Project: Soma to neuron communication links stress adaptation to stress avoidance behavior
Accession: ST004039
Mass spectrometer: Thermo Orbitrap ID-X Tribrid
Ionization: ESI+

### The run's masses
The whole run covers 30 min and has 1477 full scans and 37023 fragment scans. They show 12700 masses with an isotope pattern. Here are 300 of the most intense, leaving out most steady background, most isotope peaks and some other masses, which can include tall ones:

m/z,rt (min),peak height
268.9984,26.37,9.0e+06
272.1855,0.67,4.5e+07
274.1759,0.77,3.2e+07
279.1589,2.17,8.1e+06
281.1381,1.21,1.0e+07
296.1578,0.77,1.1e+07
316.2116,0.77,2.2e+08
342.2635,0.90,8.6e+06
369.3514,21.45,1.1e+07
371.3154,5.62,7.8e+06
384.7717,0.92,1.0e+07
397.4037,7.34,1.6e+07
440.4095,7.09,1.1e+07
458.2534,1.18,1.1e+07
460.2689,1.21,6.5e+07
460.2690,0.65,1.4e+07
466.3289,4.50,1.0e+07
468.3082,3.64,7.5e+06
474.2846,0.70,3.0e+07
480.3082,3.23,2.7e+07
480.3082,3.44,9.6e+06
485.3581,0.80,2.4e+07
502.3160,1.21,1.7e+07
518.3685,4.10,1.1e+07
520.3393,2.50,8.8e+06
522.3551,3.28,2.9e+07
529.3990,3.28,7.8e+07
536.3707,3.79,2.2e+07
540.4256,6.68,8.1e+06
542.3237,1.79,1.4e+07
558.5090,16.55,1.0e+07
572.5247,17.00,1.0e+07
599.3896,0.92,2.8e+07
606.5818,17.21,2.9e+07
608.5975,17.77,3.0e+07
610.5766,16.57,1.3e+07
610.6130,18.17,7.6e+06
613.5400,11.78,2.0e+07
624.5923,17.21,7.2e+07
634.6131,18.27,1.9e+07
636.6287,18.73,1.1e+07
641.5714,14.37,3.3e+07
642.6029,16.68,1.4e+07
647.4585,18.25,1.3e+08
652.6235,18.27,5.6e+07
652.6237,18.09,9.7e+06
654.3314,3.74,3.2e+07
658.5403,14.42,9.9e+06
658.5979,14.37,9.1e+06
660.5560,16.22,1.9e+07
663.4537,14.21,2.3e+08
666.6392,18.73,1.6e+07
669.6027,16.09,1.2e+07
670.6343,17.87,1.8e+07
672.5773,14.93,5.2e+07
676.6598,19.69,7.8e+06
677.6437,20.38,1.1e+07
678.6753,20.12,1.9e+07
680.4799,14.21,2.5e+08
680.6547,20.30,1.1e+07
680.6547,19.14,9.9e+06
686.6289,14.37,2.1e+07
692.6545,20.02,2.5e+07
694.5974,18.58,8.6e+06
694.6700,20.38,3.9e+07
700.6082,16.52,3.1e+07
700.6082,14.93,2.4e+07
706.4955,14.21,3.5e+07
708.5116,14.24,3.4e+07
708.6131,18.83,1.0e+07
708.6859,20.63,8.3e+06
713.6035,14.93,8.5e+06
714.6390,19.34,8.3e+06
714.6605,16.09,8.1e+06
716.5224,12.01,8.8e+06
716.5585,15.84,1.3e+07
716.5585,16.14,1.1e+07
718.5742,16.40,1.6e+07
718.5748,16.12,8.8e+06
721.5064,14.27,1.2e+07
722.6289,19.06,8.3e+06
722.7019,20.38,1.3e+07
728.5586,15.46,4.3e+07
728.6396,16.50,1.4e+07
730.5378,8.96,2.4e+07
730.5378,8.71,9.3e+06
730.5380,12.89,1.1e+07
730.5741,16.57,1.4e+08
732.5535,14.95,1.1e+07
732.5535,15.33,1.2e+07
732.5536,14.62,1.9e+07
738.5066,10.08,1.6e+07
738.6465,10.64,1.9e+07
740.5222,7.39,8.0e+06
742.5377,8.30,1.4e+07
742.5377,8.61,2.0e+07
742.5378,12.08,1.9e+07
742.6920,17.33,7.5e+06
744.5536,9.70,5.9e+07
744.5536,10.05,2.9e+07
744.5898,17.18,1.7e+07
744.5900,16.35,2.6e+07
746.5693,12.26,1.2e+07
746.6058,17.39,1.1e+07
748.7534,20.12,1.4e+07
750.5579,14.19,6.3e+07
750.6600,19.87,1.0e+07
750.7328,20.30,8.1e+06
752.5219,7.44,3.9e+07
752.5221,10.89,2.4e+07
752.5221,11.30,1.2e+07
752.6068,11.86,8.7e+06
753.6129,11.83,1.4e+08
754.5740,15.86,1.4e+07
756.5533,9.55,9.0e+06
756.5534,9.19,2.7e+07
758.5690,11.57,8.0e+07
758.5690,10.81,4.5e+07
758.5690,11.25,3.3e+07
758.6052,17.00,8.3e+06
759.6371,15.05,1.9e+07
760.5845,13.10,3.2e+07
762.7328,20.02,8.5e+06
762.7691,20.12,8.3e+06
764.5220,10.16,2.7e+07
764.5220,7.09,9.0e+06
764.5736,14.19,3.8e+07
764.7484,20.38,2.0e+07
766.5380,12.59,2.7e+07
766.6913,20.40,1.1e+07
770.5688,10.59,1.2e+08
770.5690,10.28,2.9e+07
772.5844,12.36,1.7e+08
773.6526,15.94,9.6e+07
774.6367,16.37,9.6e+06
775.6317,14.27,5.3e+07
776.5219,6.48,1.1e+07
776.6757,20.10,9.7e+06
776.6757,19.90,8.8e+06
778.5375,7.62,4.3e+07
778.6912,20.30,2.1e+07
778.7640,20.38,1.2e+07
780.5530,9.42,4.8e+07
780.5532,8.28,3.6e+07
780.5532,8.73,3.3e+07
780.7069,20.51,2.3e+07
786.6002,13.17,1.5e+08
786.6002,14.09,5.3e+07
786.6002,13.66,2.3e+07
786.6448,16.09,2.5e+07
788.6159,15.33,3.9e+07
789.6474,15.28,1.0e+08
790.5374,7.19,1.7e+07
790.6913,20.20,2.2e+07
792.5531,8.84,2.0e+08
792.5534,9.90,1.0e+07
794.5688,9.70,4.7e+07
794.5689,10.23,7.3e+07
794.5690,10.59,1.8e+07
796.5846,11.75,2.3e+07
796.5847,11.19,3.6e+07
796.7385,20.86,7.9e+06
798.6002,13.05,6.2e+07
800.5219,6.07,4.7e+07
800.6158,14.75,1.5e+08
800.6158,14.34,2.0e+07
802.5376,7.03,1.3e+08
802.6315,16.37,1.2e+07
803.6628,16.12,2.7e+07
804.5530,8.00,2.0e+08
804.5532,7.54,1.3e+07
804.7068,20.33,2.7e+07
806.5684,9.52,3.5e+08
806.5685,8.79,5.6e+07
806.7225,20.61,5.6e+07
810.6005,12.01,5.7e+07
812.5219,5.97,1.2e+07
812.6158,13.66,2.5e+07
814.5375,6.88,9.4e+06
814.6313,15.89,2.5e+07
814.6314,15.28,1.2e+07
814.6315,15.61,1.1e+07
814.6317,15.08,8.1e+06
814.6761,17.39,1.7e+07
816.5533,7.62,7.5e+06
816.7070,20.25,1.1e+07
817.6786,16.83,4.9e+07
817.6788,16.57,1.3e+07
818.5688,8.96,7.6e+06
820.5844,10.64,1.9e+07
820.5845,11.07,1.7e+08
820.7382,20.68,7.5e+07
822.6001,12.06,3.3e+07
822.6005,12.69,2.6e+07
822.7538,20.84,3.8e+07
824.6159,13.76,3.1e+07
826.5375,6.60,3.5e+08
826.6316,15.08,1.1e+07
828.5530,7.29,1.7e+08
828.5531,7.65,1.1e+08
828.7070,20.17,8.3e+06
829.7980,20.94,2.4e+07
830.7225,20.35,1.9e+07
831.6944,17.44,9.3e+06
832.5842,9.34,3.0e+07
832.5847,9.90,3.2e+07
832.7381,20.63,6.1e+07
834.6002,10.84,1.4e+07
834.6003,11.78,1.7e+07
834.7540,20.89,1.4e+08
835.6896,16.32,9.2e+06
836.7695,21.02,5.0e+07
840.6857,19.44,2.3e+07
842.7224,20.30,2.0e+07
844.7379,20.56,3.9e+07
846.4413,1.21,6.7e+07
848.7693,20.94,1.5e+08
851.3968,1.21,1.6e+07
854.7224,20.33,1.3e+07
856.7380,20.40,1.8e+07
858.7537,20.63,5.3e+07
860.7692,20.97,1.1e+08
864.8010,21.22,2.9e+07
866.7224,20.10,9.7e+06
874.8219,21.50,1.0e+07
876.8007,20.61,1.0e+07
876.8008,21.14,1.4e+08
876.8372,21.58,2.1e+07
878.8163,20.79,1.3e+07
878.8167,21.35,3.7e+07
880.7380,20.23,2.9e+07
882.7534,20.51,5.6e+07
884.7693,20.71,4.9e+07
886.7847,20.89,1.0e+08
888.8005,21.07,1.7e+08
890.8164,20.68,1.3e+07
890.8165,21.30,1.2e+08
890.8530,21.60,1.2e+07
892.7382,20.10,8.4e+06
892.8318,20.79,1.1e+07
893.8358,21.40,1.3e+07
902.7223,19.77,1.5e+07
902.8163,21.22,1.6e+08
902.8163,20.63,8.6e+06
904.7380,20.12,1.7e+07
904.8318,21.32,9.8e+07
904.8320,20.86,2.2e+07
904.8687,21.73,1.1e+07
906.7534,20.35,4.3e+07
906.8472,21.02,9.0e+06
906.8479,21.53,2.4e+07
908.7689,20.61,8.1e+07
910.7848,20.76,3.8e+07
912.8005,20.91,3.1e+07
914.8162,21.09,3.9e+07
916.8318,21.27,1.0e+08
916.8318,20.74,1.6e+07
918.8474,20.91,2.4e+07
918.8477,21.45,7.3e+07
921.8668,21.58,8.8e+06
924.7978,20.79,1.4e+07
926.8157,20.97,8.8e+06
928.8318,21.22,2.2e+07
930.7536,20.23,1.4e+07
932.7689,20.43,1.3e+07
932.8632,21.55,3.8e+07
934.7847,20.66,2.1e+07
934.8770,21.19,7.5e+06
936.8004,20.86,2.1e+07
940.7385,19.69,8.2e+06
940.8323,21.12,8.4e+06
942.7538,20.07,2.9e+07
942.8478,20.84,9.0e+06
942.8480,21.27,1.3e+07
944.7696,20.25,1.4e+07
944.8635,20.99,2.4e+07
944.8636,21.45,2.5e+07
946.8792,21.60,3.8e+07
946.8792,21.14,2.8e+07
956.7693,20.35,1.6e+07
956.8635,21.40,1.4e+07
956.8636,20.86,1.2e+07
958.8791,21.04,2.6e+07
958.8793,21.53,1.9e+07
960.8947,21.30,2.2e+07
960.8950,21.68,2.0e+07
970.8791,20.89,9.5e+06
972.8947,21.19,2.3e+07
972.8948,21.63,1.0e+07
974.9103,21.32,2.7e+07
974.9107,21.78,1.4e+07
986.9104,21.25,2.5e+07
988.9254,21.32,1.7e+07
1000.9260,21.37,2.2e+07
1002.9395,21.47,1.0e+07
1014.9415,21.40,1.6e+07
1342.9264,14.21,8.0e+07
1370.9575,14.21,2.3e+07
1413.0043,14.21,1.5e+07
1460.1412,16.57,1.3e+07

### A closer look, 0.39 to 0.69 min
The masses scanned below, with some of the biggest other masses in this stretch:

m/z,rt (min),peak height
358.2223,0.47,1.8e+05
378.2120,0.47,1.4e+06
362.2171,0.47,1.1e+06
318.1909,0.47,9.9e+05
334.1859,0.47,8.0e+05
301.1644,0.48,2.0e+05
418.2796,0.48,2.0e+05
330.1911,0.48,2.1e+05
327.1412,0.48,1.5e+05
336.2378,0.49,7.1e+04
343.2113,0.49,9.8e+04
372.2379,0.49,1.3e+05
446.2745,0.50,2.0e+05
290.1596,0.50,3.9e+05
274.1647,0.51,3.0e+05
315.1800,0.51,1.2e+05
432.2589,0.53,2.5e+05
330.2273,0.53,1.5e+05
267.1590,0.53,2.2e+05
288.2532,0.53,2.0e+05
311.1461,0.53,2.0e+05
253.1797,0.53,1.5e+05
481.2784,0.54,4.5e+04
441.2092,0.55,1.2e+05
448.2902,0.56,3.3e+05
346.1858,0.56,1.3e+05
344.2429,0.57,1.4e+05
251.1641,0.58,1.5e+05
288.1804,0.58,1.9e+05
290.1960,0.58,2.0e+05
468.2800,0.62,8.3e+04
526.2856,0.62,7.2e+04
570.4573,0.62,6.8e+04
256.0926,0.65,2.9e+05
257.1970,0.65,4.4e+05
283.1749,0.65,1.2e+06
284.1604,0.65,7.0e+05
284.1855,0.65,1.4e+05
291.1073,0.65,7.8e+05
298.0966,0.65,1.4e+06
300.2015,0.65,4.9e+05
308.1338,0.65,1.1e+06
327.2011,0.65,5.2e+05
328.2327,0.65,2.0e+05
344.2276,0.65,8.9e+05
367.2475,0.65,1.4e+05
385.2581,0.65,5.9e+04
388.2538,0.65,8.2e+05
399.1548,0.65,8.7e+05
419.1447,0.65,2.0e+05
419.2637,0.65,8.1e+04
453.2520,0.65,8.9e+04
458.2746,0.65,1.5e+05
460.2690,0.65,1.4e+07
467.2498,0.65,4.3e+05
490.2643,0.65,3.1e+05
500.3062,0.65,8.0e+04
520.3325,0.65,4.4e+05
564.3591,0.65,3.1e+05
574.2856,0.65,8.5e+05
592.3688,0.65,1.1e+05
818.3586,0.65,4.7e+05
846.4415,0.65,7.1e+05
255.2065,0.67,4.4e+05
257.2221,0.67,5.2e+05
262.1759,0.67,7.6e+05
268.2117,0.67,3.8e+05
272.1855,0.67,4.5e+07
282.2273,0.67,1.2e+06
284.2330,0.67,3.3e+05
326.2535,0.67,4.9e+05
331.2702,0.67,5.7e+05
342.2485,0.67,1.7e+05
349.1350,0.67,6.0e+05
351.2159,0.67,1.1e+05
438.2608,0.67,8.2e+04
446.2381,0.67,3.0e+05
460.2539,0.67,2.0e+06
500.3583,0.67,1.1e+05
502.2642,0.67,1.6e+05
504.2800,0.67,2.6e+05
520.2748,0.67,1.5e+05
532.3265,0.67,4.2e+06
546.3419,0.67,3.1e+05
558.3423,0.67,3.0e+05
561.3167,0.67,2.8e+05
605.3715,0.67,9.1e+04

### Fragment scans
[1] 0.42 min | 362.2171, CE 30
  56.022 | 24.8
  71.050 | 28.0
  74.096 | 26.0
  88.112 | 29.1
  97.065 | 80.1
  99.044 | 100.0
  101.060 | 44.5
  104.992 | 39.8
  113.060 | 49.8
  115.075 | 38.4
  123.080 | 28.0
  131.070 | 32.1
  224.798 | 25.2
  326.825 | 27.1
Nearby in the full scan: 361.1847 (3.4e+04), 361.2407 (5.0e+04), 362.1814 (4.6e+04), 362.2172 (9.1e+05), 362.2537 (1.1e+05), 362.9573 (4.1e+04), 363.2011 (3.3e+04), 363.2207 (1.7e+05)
Tentative composition C17H32NO7+.
Assigned peaks:
- 71.050 C4H7O+
- 97.065 C6H9O+
- 99.044 C5H7O2+
- 101.060 C5H9O2+
- 113.060 C6H9O2+
- 115.075 C6H11O2+
- 123.080 C8H11O+
- 131.070 C6H11O3+

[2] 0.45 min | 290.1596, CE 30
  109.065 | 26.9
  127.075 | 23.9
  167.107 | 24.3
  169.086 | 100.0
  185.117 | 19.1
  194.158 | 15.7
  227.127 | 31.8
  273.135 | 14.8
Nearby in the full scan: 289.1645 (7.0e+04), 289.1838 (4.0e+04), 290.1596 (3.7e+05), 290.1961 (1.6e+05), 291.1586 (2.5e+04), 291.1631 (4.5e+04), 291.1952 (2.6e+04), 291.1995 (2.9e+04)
The ion is C13H24NO6+.
Assigned peaks:
- 109.065 C7H9O+ loss of C6H15NO5
- 127.075 C7H11O2+ loss of C6H13NO4
- 167.107 C10H15O2+ loss of C3H9NO4
- 169.086 C9H13O3+ loss of C4H11NO3
- 185.117 C10H17O3+ loss of C3H7NO3
- 227.127 C12H19O4+ loss of CH5NO2

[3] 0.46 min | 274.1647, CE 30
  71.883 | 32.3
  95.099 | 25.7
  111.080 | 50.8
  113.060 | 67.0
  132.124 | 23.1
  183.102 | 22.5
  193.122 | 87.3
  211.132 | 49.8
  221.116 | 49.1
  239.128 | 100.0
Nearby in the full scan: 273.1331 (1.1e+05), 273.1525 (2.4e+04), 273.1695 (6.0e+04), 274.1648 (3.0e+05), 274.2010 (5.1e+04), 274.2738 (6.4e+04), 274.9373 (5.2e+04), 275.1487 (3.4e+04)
Likely formula C13H20O5 ([M+NH4]+, ion C13H24NO5+).
Assigned peaks:
- 111.080 C7H11O+ loss of C6H13NO4
- 113.060 C6H9O2+ loss of C7H15NO3
- 183.102 C10H15O3+ loss of C3H9NO2
- 193.122 C12H17O2+
- 211.132 C12H19O3+ loss of CH5NO2
- 239.128 C13H19O4+ loss of H2O + NH3

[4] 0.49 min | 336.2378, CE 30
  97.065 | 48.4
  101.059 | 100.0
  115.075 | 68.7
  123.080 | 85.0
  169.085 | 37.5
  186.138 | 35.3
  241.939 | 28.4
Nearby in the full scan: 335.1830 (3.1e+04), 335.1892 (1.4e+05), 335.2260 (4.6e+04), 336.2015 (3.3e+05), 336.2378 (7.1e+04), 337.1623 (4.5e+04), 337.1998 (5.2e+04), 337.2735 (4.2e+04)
The ion is C16H34NO6+.
Assigned peaks:
- 97.065 C6H9O+
- 101.059 C5H9O2+
- 115.075 C6H11O2+
- 123.080 C8H11O+
- 169.085 C9H13O3+

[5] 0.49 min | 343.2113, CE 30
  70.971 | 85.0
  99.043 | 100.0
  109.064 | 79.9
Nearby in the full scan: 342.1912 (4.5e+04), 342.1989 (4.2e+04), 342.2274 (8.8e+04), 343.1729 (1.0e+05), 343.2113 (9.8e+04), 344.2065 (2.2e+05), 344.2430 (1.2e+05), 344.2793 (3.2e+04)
Tentative composition C18H31O6+. The spectrum may be mixed.
Assigned peaks:
- 99.043 C5H7O2+
- 109.064 C7H9O+

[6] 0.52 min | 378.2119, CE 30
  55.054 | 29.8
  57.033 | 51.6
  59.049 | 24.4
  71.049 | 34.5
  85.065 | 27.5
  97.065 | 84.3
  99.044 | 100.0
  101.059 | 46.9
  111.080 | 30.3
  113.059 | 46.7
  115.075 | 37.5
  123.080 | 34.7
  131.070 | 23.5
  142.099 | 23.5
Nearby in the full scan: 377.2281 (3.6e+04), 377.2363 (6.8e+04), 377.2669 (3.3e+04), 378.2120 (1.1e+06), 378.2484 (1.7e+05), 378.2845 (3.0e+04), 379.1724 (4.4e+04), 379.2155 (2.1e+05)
Tentative composition C17H32NO8+.
Assigned peaks:
- 55.054 C4H7+
- 57.033 C3H5O+
- 59.049 C3H7O+
- 71.049 C4H7O+
- 85.065 C5H9O+
- 97.065 C6H9O+
- 99.044 C5H7O2+
- 101.059 C5H9O2+
- 111.080 C7H11O+
- 113.059 C6H9O2+
- 115.075 C6H11O2+
- 123.080 C8H11O+
- 131.070 C6H11O3+

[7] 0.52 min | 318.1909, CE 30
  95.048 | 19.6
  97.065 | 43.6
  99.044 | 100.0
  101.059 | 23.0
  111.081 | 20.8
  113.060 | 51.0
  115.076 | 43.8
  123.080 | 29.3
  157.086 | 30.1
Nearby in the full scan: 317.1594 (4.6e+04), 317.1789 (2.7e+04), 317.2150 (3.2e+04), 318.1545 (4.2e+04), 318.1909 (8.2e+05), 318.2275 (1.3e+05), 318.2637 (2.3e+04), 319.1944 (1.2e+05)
Tentative composition C15H28NO6+.
Assigned peaks:
- 95.048 C6H7O+
- 97.065 C6H9O+
- 99.044 C5H7O2+
- 101.059 C5H9O2+
- 111.081 C7H11O+
- 113.060 C6H9O2+
- 115.076 C6H11O2+
- 123.080 C8H11O+ loss of C7H17NO5
- 157.086 C8H13O3+ loss of C7H15NO3

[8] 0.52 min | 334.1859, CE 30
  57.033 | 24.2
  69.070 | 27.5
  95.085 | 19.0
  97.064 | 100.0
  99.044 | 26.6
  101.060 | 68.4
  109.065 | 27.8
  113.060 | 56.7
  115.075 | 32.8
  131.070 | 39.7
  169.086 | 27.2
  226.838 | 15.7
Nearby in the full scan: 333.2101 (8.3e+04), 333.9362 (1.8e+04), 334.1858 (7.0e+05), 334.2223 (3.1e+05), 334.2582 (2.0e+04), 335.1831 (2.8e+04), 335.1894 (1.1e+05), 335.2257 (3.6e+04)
The ion is C15H28NO7+.
Assigned peaks:
- 57.033 C3H5O+
- 69.070 C5H9+
- 95.085 C7H11+
- 97.064 C6H9O+
- 99.044 C5H7O2+
- 101.060 C5H9O2+
- 109.065 C7H9O+
- 113.060 C6H9O2+
- 115.075 C6H11O2+
- 131.070 C6H11O3+
- 169.086 C9H13O3+ loss of C6H15NO4

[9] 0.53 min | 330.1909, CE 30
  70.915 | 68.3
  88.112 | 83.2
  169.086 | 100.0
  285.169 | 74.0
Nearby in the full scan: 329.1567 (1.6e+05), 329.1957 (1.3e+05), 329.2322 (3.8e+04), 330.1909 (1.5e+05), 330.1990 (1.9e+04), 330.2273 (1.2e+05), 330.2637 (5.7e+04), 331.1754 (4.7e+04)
The ion is C16H28NO6+.
Assigned peaks:
- 88.112 C5H14N+
- 169.086 C9H13O3+ loss of C7H15NO3
- 285.169 C15H25O5+ loss of CH3NO

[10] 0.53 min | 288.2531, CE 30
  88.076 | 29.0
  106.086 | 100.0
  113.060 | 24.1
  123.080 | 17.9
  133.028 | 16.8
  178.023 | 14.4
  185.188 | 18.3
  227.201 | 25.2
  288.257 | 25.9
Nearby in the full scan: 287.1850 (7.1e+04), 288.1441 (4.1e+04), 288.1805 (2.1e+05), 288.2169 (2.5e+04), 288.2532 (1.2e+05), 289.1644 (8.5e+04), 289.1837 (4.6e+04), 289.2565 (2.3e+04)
Lauryl diethanolamide, CCCCCCCCCCCC(=O)N(CCO)CCO or a close isomer (C16H33NO3, [M+H]+). Likely class: Fatty Acyls.
Assigned peaks:
- 88.076 C4H10NO+
- 106.086 C4H12NO2+ loss of C12H22O
- 113.060 C6H9O2+
- 123.080 C8H11O+
- 227.201 C14H27O2+ loss of C2H7NO
Possible structures for C16H33NO3 [M+H]+ (probability):
- Lauryl diethanolamide, CCCCCCCCCCCC(=O)N(CCO)CCO, p=0.15
- none of these, p=0.85

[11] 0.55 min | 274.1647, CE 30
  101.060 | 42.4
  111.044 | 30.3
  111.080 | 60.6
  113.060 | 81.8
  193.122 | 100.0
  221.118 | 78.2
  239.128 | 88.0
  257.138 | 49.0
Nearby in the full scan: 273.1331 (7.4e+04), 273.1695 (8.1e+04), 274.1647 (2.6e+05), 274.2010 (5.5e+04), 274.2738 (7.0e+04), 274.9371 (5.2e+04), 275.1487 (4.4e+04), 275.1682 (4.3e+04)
Likely formula C13H20O5 ([M+NH4]+, ion C13H24NO5+).
Assigned peaks:
- 101.060 C5H9O2+ loss of C8H15NO3
- 111.044 C6H7O2+ loss of C7H17NO3
- 111.080 C7H11O+ loss of C6H13NO4
- 113.060 C6H9O2+ loss of C7H15NO3
- 193.122 C12H17O2+
- 221.118 C13H17O3+ loss of 2 H2O + NH3
- 257.138 C13H21O5+ loss of NH3
Possible structures for C13H20O5 [M+NH4]+ (probability):
- CC1CC(C)(C2OC(=O)C(C)C(O)C2C)OC1=O, p=0.20
- CC(=O)C1(C)CC2(O)CC(C)(C(C)=O)OC2(C)O1, p=0.08
- none of these, p=0.72

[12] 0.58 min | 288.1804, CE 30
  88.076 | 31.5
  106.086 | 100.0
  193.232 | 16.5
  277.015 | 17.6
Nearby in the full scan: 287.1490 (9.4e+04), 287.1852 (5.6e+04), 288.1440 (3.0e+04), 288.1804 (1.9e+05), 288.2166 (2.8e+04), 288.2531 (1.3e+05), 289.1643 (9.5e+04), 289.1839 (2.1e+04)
The ion is C14H26NO5+.
Assigned peaks:
- 88.076 C4H10NO+
- 106.086 C4H12NO2+ loss of C10H14O3

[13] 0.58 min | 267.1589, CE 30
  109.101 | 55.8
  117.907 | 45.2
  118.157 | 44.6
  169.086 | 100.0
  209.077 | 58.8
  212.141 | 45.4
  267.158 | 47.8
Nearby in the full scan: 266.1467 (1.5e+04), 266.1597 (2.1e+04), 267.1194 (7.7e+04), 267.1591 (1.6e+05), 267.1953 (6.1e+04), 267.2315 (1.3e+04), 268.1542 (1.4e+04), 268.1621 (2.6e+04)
Tentative composition C15H23O4+.
Assigned peaks:
- 109.101 C8H13+ loss of C7H10O4
- 169.086 C9H13O3+ loss of C6H10O
- 267.158 precursor

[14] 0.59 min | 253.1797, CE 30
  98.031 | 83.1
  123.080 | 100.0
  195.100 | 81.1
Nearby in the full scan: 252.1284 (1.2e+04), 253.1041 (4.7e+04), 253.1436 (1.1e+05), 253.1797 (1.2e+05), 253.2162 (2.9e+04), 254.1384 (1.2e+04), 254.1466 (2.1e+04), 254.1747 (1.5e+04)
The ion is C15H25O3+.
Assigned peaks:
- 123.080 C8H11O+ loss of C7H14O2
- 195.100 C11H15O3+ loss of C4H10

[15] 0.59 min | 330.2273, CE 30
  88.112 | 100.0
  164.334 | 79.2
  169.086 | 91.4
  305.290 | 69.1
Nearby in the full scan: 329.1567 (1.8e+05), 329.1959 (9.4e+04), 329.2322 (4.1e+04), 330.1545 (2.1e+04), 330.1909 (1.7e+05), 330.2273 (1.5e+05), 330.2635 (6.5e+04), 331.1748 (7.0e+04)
The ion is C17H32NO5+. The spectrum may be mixed.
Assigned peaks:
- 88.112 C5H14N+
- 169.086 C9H13O3+ loss of C8H19NO2

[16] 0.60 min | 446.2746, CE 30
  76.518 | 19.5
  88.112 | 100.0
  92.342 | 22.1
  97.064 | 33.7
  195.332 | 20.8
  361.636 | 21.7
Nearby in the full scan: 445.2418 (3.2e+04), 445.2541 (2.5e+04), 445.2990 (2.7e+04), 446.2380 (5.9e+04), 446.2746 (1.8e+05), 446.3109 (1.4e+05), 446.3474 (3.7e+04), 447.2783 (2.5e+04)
Tentative composition C22H40NO8+. This scan alone may not settle the call. The spectrum may be mixed.
Assigned peaks:
- 88.112 C5H14N+
- 97.064 C6H9O+

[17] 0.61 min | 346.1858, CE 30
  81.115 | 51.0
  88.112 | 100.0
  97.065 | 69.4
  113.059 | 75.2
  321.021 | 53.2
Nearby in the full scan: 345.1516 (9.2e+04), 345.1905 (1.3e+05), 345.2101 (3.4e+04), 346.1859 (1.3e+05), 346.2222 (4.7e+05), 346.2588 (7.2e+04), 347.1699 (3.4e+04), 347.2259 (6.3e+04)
Tentative composition C16H28NO7+. This scan alone may not settle the call. The spectrum may be mixed.
Assigned peaks:
- 88.112 C5H14N+
- 97.065 C6H9O+
- 113.059 C6H9O2+

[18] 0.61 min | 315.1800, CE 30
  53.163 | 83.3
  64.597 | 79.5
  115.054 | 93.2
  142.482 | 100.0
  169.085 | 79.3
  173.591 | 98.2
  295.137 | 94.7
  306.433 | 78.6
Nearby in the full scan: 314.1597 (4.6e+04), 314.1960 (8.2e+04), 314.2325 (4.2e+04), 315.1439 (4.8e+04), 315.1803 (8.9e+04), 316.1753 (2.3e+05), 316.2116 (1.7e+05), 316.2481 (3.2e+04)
Tentative composition C16H27O6+. Another ion of the same compound would help confirm this. Some main peaks are unassigned, so the spectrum may be mixed.

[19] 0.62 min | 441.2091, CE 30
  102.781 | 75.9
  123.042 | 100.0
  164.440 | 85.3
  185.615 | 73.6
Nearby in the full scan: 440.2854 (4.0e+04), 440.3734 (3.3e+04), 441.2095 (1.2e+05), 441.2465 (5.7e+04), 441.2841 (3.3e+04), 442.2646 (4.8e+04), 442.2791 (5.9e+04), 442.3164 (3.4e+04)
Tentative composition C20H34NaO9+. Another ion of the same compound would help confirm this. Some main peaks are unassigned, so the spectrum may be mixed.

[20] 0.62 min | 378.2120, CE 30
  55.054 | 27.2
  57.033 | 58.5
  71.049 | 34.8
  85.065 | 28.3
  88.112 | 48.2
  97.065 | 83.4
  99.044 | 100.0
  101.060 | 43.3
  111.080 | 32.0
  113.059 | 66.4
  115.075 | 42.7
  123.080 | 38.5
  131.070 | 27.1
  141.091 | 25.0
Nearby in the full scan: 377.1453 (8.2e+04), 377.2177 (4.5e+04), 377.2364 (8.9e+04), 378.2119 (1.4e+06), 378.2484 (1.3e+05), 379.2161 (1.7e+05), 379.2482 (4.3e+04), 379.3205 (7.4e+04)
The ion is C17H32NO8+.
Assigned peaks:
- 55.054 C4H7+
- 57.033 C3H5O+
- 71.049 C4H7O+
- 85.065 C5H9O+
- 97.065 C6H9O+
- 99.044 C5H7O2+
- 101.060 C5H9O2+
- 111.080 C7H11O+
- 113.059 C6H9O2+
- 115.075 C6H11O2+
- 123.080 C8H11O+
- 131.070 C6H11O3+
- 141.091 C8H13O2+

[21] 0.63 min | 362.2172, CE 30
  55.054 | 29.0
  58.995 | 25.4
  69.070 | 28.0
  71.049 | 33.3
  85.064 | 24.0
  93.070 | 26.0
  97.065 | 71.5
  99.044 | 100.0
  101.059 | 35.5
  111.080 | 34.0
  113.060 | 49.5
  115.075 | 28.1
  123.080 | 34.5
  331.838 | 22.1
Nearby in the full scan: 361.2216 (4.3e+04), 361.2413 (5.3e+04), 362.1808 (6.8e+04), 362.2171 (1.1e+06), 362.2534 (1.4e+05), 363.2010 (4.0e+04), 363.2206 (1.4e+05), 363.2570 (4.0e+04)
The ion is C17H32NO7+.
Assigned peaks:
- 55.054 C4H7+
- 69.070 C5H9+
- 71.049 C4H7O+
- 85.064 C5H9O+
- 93.070 C7H9+
- 97.065 C6H9O+
- 99.044 C5H7O2+
- 101.059 C5H9O2+
- 111.080 C7H11O+
- 113.060 C6H9O2+
- 115.075 C6H11O2+
- 123.080 C8H11O+

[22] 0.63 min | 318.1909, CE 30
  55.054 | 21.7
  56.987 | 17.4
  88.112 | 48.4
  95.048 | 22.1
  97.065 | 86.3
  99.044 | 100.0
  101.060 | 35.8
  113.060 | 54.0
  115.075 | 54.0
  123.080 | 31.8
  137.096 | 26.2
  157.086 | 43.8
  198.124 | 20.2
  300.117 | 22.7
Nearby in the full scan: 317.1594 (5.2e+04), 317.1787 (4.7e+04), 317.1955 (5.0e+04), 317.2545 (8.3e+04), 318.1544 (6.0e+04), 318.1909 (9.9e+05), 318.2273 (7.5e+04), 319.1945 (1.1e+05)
Tentative composition C15H28NO6+.
Assigned peaks:
- 55.054 C4H7+
- 95.048 C6H7O+
- 97.065 C6H9O+
- 99.044 C5H7O2+
- 101.060 C5H9O2+
- 113.060 C6H9O2+
- 115.075 C6H11O2+
- 123.080 C8H11O+ loss of C7H17NO5
- 137.096 C9H13O+ loss of C6H15NO5
- 157.086 C8H13O3+ loss of C7H15NO3

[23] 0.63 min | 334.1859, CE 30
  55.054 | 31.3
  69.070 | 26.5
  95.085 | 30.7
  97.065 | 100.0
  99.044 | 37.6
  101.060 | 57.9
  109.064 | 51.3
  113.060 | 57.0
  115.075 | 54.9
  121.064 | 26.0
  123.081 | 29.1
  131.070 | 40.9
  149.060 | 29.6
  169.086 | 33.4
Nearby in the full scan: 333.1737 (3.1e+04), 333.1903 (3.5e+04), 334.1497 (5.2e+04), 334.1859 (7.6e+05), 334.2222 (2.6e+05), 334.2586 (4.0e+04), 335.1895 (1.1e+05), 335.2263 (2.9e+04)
Likely formula C15H24O7 ([M+NH4]+, ion C15H28NO7+).
Assigned peaks:
- 55.054 C4H7+
- 69.070 C5H9+
- 95.085 C7H11+
- 97.065 C6H9O+
- 99.044 C5H7O2+
- 101.060 C5H9O2+
- 109.064 C7H9O+
- 113.060 C6H9O2+
- 115.075 C6H11O2+
- 121.064 C8H9O+
- 123.081 C8H11O+
- 131.070 C6H11O3+
- 149.060 C9H9O2+
- 169.086 C9H13O3+ loss of C6H15NO4

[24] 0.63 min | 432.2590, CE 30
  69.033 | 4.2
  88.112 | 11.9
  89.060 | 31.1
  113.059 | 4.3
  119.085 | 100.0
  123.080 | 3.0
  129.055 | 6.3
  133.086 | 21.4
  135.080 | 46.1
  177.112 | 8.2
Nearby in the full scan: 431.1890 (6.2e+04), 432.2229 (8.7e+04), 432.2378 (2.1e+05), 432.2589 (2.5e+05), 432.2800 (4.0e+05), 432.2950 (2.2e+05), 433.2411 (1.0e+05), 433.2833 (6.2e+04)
Tentative composition C21H38NO8+. This spectrum alone may not be enough to confirm it. The spectrum may be mixed.
Assigned peaks:
- 69.033 C4H5O+
- 89.060 C4H9O2+
- 113.059 C6H9O2+
- 119.085 C9H11+
- 129.055 C6H9O3+
- 133.086 C6H13O3+
- 135.080 C9H11O+
- 177.112 C8H17O4+

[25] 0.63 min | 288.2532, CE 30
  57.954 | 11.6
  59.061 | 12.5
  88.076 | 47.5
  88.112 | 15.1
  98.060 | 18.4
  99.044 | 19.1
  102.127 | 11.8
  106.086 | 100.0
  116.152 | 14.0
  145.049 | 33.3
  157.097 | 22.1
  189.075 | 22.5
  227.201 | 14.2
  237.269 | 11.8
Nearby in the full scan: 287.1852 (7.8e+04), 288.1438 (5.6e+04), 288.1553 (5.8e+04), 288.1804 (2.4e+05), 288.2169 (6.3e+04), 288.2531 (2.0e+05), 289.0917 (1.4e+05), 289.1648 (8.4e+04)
Tentatively Lauryl diethanolamide, CCCCCCCCCCCC(=O)N(CCO)CCO or a related isomer (C16H33NO3, [M+H]+). The spectrum may be mixed.
Assigned peaks:
- 88.076 C4H10NO+
- 88.112 C5H14N+
- 98.060 C5H8NO+
- 99.044 C5H7O2+
- 102.127 C6H16N+ loss of C10H18O3
- 106.086 C4H12NO2+ loss of C12H22O
- 227.201 C14H27O2+ loss of C2H7NO
Possible structures for C16H33NO3 [M+H]+ (probability):
- Lauryl diethanolamide, CCCCCCCCCCCC(=O)N(CCO)CCO, p=0.44
- none of these, p=0.56

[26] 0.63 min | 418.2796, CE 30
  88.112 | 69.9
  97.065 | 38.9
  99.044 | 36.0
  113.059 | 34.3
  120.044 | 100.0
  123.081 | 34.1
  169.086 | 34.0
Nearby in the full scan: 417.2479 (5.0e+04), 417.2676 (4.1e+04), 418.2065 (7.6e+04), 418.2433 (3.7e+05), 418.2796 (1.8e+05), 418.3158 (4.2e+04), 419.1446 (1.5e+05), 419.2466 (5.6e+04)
Tentative composition C21H40NO7+. The spectrum may be mixed.
Assigned peaks:
- 88.112 C5H14N+
- 97.065 C6H9O+
- 99.044 C5H7O2+
- 113.059 C6H9O2+
- 120.044 C7H6NO+
- 123.081 C8H11O+
- 169.086 C9H13O3+

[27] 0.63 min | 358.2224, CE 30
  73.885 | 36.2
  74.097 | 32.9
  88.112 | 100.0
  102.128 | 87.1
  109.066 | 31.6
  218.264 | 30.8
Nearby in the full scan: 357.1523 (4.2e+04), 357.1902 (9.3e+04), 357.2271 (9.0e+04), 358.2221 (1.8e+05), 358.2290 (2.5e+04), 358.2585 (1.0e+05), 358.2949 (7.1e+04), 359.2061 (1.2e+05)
Tentative composition C18H32NO6+. This scan alone may not settle the call. The spectrum may be mixed.
Assigned peaks:
- 74.097 C4H12N+
- 88.112 C5H14N+
- 102.128 C6H16N+
- 109.066 C7H9O+

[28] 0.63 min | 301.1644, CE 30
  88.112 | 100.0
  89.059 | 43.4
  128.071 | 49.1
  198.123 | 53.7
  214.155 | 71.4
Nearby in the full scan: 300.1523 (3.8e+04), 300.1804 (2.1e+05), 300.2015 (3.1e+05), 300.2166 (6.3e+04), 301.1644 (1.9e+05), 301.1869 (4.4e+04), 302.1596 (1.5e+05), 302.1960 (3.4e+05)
Tentative composition C15H25O6+. Another ion of the same compound would help confirm this.

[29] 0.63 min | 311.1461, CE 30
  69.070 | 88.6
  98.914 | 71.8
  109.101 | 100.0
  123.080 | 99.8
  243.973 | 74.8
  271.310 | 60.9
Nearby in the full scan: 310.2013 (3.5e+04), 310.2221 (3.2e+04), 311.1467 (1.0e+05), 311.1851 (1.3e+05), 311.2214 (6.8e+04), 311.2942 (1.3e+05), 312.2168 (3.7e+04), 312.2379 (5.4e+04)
Tentative composition C14H24NaO6+. Another ion of the same compound would help confirm this. The spectrum may be mixed.
Assigned peaks:
- 69.070 C5H9+
- 109.101 C8H13+
- 123.080 C8H11O+ loss of C6H13NaO5

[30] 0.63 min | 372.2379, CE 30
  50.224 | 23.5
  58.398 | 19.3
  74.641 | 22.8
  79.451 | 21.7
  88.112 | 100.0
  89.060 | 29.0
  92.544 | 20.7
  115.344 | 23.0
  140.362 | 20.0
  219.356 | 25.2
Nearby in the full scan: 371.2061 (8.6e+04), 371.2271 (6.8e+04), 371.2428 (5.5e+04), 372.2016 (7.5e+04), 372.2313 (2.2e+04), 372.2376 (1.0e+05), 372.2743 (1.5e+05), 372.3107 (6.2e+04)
Tentative composition C19H34NO6+. Another ion of the same compound would help confirm this. Some main peaks are unassigned, so the spectrum may be mixed. The spectrum may be mixed.

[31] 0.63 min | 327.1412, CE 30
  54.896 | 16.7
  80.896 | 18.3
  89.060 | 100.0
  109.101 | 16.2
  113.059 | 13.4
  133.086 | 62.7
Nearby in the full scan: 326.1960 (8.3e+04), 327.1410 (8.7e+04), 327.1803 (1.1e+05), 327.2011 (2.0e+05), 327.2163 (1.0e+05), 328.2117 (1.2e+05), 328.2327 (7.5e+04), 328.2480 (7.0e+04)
Tentative composition C14H24NaO7+. Another ion of the same compound would help confirm this. The spectrum may be mixed.
Assigned peaks:
- 89.060 C4H9O2+
- 109.101 C8H13+
- 113.059 C6H9O2+
- 133.086 C6H13O3+ loss of C8H11NaO4

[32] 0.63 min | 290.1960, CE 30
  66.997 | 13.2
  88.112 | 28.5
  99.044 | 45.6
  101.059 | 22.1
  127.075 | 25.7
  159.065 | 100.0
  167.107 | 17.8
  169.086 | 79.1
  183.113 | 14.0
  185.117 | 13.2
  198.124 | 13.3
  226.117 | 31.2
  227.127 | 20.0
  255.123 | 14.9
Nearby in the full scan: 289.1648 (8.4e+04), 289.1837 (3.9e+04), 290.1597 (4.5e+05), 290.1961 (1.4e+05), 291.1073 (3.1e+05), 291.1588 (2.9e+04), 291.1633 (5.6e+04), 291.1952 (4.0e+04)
Tentative composition C14H28NO5+. The spectrum may be mixed.
Assigned peaks:
- 99.044 C5H7O2+ loss of C9H21NO3
- 101.059 C5H9O2+ loss of C9H19NO3
- 127.075 C7H11O2+ loss of C7H17NO3
- 159.065 C7H11O4+ loss of C7H17NO
- 185.117 C10H17O3+ loss of C4H11NO2
- 227.127 C12H19O4+

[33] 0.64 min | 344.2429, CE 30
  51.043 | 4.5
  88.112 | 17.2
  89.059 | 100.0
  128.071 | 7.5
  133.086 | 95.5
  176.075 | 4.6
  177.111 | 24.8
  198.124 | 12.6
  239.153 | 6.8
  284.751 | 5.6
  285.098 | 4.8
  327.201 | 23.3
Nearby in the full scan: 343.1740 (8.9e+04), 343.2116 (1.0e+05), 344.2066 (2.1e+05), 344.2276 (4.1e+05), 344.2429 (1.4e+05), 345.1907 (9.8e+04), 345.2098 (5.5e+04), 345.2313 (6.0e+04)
Tentative composition C18H34NO5+. This scan alone may not settle the call. The spectrum may be mixed.
Assigned peaks:
- 88.112 C5H14N+
- 128.071 C6H10NO2+

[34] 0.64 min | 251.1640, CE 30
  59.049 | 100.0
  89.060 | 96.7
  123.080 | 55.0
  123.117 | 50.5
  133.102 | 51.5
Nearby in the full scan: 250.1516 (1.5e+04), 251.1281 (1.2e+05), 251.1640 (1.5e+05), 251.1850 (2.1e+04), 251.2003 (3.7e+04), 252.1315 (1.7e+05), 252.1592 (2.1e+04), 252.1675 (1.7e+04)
The ion is C15H23O3+.
Assigned peaks:
- 59.049 C3H7O+ loss of C12H16O2
- 123.080 C8H11O+ loss of C7H12O2
- 123.117 C9H15+ loss of C6H8O3

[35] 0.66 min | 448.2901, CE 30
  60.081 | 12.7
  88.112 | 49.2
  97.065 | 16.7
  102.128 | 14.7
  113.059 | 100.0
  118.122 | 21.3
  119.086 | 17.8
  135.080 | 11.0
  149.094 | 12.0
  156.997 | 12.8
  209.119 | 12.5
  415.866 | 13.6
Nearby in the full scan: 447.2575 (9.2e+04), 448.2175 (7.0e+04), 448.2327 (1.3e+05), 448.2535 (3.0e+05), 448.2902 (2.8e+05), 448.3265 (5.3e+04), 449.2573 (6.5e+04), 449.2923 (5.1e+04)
Ranked ion formulas (unconfirmed): C22H42NO8+ 0.88. Assuming C22H42NO8+: assigned product ions: 135.080 C9H11O+, 119.086 C9H11+, 113.059 C6H9O2+, 97.065 C6H9O+. The spectrum may be mixed.

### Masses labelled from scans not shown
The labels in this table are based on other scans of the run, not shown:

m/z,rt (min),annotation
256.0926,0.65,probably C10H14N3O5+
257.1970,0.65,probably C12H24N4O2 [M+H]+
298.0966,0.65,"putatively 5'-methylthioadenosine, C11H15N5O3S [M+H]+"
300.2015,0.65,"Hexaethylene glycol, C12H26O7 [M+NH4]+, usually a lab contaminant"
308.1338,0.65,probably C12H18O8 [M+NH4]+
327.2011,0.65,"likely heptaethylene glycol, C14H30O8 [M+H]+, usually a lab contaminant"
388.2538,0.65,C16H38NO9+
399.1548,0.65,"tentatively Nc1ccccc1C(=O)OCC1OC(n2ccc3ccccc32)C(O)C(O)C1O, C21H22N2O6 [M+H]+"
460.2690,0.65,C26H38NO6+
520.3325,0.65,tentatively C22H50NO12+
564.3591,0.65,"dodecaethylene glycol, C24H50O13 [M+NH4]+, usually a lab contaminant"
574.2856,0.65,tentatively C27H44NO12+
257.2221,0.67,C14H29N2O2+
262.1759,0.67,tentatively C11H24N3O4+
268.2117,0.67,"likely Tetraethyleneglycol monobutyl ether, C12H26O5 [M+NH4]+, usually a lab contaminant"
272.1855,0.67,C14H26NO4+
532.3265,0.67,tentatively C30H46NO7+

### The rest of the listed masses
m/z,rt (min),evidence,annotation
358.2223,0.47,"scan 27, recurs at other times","tentatively C18H32NO6+ (the spectrum may be mixed) (perhaps background, or a peak's tail)"
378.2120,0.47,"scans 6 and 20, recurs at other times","tentatively C17H32NO8+ (perhaps background, or a peak's tail)"
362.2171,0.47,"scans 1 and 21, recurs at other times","tentatively C17H32NO7+ (perhaps background, or a peak's tail)"
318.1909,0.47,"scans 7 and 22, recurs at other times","tentatively C15H28NO6+ (perhaps background, or a peak's tail)"
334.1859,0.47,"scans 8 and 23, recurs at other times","probably C15H24O7 [M+NH4]+ (perhaps background, or a peak's tail)"
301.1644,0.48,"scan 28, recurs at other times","tentatively C15H25O6+ (perhaps background, or a peak's tail)"
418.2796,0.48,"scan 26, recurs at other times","tentatively C21H40NO7+ (the spectrum may be mixed) (perhaps background, or a peak's tail)"
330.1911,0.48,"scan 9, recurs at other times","C16H28NO6+ (perhaps background, or a peak's tail)"
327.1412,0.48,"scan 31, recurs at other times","tentatively C14H24NaO7+ (the spectrum may be mixed) (perhaps background, or a peak's tail)"
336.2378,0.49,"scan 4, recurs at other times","C16H34NO6+ (perhaps background, or a peak's tail)"
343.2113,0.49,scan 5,tentatively C18H31O6+ (the spectrum may be mixed)
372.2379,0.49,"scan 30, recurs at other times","tentatively C19H34NO6+ (the spectrum may be mixed) (perhaps background, or a peak's tail)"
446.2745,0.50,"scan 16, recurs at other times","tentatively C22H40NO8+ (the spectrum may be mixed) (perhaps background, or a peak's tail)"
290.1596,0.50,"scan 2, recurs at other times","C13H24NO6+ (perhaps background, or a peak's tail)"
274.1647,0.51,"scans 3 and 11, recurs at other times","probably C13H20O5 [M+NH4]+ (perhaps background, or a peak's tail)"
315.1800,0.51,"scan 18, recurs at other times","tentatively C16H27O6+ (the spectrum may be mixed) (perhaps background, or a peak's tail)"
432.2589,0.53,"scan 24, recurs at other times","tentatively C21H38NO8+ (the spectrum may be mixed) (perhaps background, or a peak's tail)"
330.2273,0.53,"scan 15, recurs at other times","C17H32NO5+ (the spectrum may be mixed) (perhaps background, or a peak's tail)"
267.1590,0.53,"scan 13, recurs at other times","tentatively C15H23O4+ (perhaps background, or a peak's tail)"
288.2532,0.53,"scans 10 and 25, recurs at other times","Lauryl diethanolamide or an isomer, C16H33NO3 [M+H]+, usually a lab contaminant (perhaps background, or a peak's tail)"
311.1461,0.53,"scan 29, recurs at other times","tentatively C14H24NaO6+ (the spectrum may be mixed) (perhaps background, or a peak's tail)"
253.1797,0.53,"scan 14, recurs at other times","C15H25O3+ (perhaps background, or a peak's tail)"
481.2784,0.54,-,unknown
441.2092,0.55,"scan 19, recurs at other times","tentatively C20H34NaO9+ (the spectrum may be mixed) (perhaps background, or a peak's tail)"
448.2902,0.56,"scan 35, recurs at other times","unknown (perhaps background, or a peak's tail)"
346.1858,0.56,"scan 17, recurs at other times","tentatively C16H28NO7+ (the spectrum may be mixed) (perhaps background, or a peak's tail)"
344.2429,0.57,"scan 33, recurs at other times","tentatively C18H34NO5+ (the spectrum may be mixed) (perhaps background, or a peak's tail)"
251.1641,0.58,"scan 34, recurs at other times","C15H23O3+ (perhaps background, or a peak's tail)"
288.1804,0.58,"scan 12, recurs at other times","C14H26NO5+ (perhaps background, or a peak's tail)"
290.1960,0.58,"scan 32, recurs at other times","tentatively C14H28NO5+ (the spectrum may be mixed) (perhaps background, or a peak's tail)"
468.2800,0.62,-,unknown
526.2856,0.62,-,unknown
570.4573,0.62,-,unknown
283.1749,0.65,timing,"probably [M+H]+ of the molecule that gives 300.2015 (Hexaethylene glycol), usually a lab contaminant"
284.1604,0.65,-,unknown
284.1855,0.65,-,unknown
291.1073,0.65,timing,probably [M+H]+ of the molecule that gives 308.1338 (C12H18O8)
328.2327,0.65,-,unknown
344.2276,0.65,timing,"probably [M+NH4]+ of the molecule that gives 327.2011 (likely heptaethylene glycol), usually a lab contaminant"
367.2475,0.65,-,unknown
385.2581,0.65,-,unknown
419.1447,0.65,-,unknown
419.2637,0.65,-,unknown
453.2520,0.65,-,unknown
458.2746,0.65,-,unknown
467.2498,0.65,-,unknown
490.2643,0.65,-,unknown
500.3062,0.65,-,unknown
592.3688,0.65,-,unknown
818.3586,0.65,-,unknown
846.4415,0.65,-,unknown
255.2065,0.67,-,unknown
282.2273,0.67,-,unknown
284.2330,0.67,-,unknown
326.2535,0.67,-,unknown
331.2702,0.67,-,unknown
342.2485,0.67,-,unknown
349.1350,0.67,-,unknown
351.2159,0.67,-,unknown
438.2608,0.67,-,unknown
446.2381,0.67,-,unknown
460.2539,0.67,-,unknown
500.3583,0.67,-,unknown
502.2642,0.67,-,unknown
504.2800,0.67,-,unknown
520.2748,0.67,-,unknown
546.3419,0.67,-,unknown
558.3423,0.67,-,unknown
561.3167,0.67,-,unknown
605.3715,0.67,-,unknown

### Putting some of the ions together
- At 0.65 min, 2 masses probably come from one molecule, likely heptaethylene glycol (C14H30O8), usually a lab contaminant: 327.2011 [M+H]+ and 344.2276 [M+NH4]+.
- At 0.65 min, 2 masses probably come from one molecule, Hexaethylene glycol (C12H26O7), usually a lab contaminant: 300.2015 [M+NH4]+ and 283.1749 [M+H]+.
- At 0.65 min, 2 masses probably come from one molecule, C12H18O8: 308.1338 [M+NH4]+ and 291.1073 [M+H]+.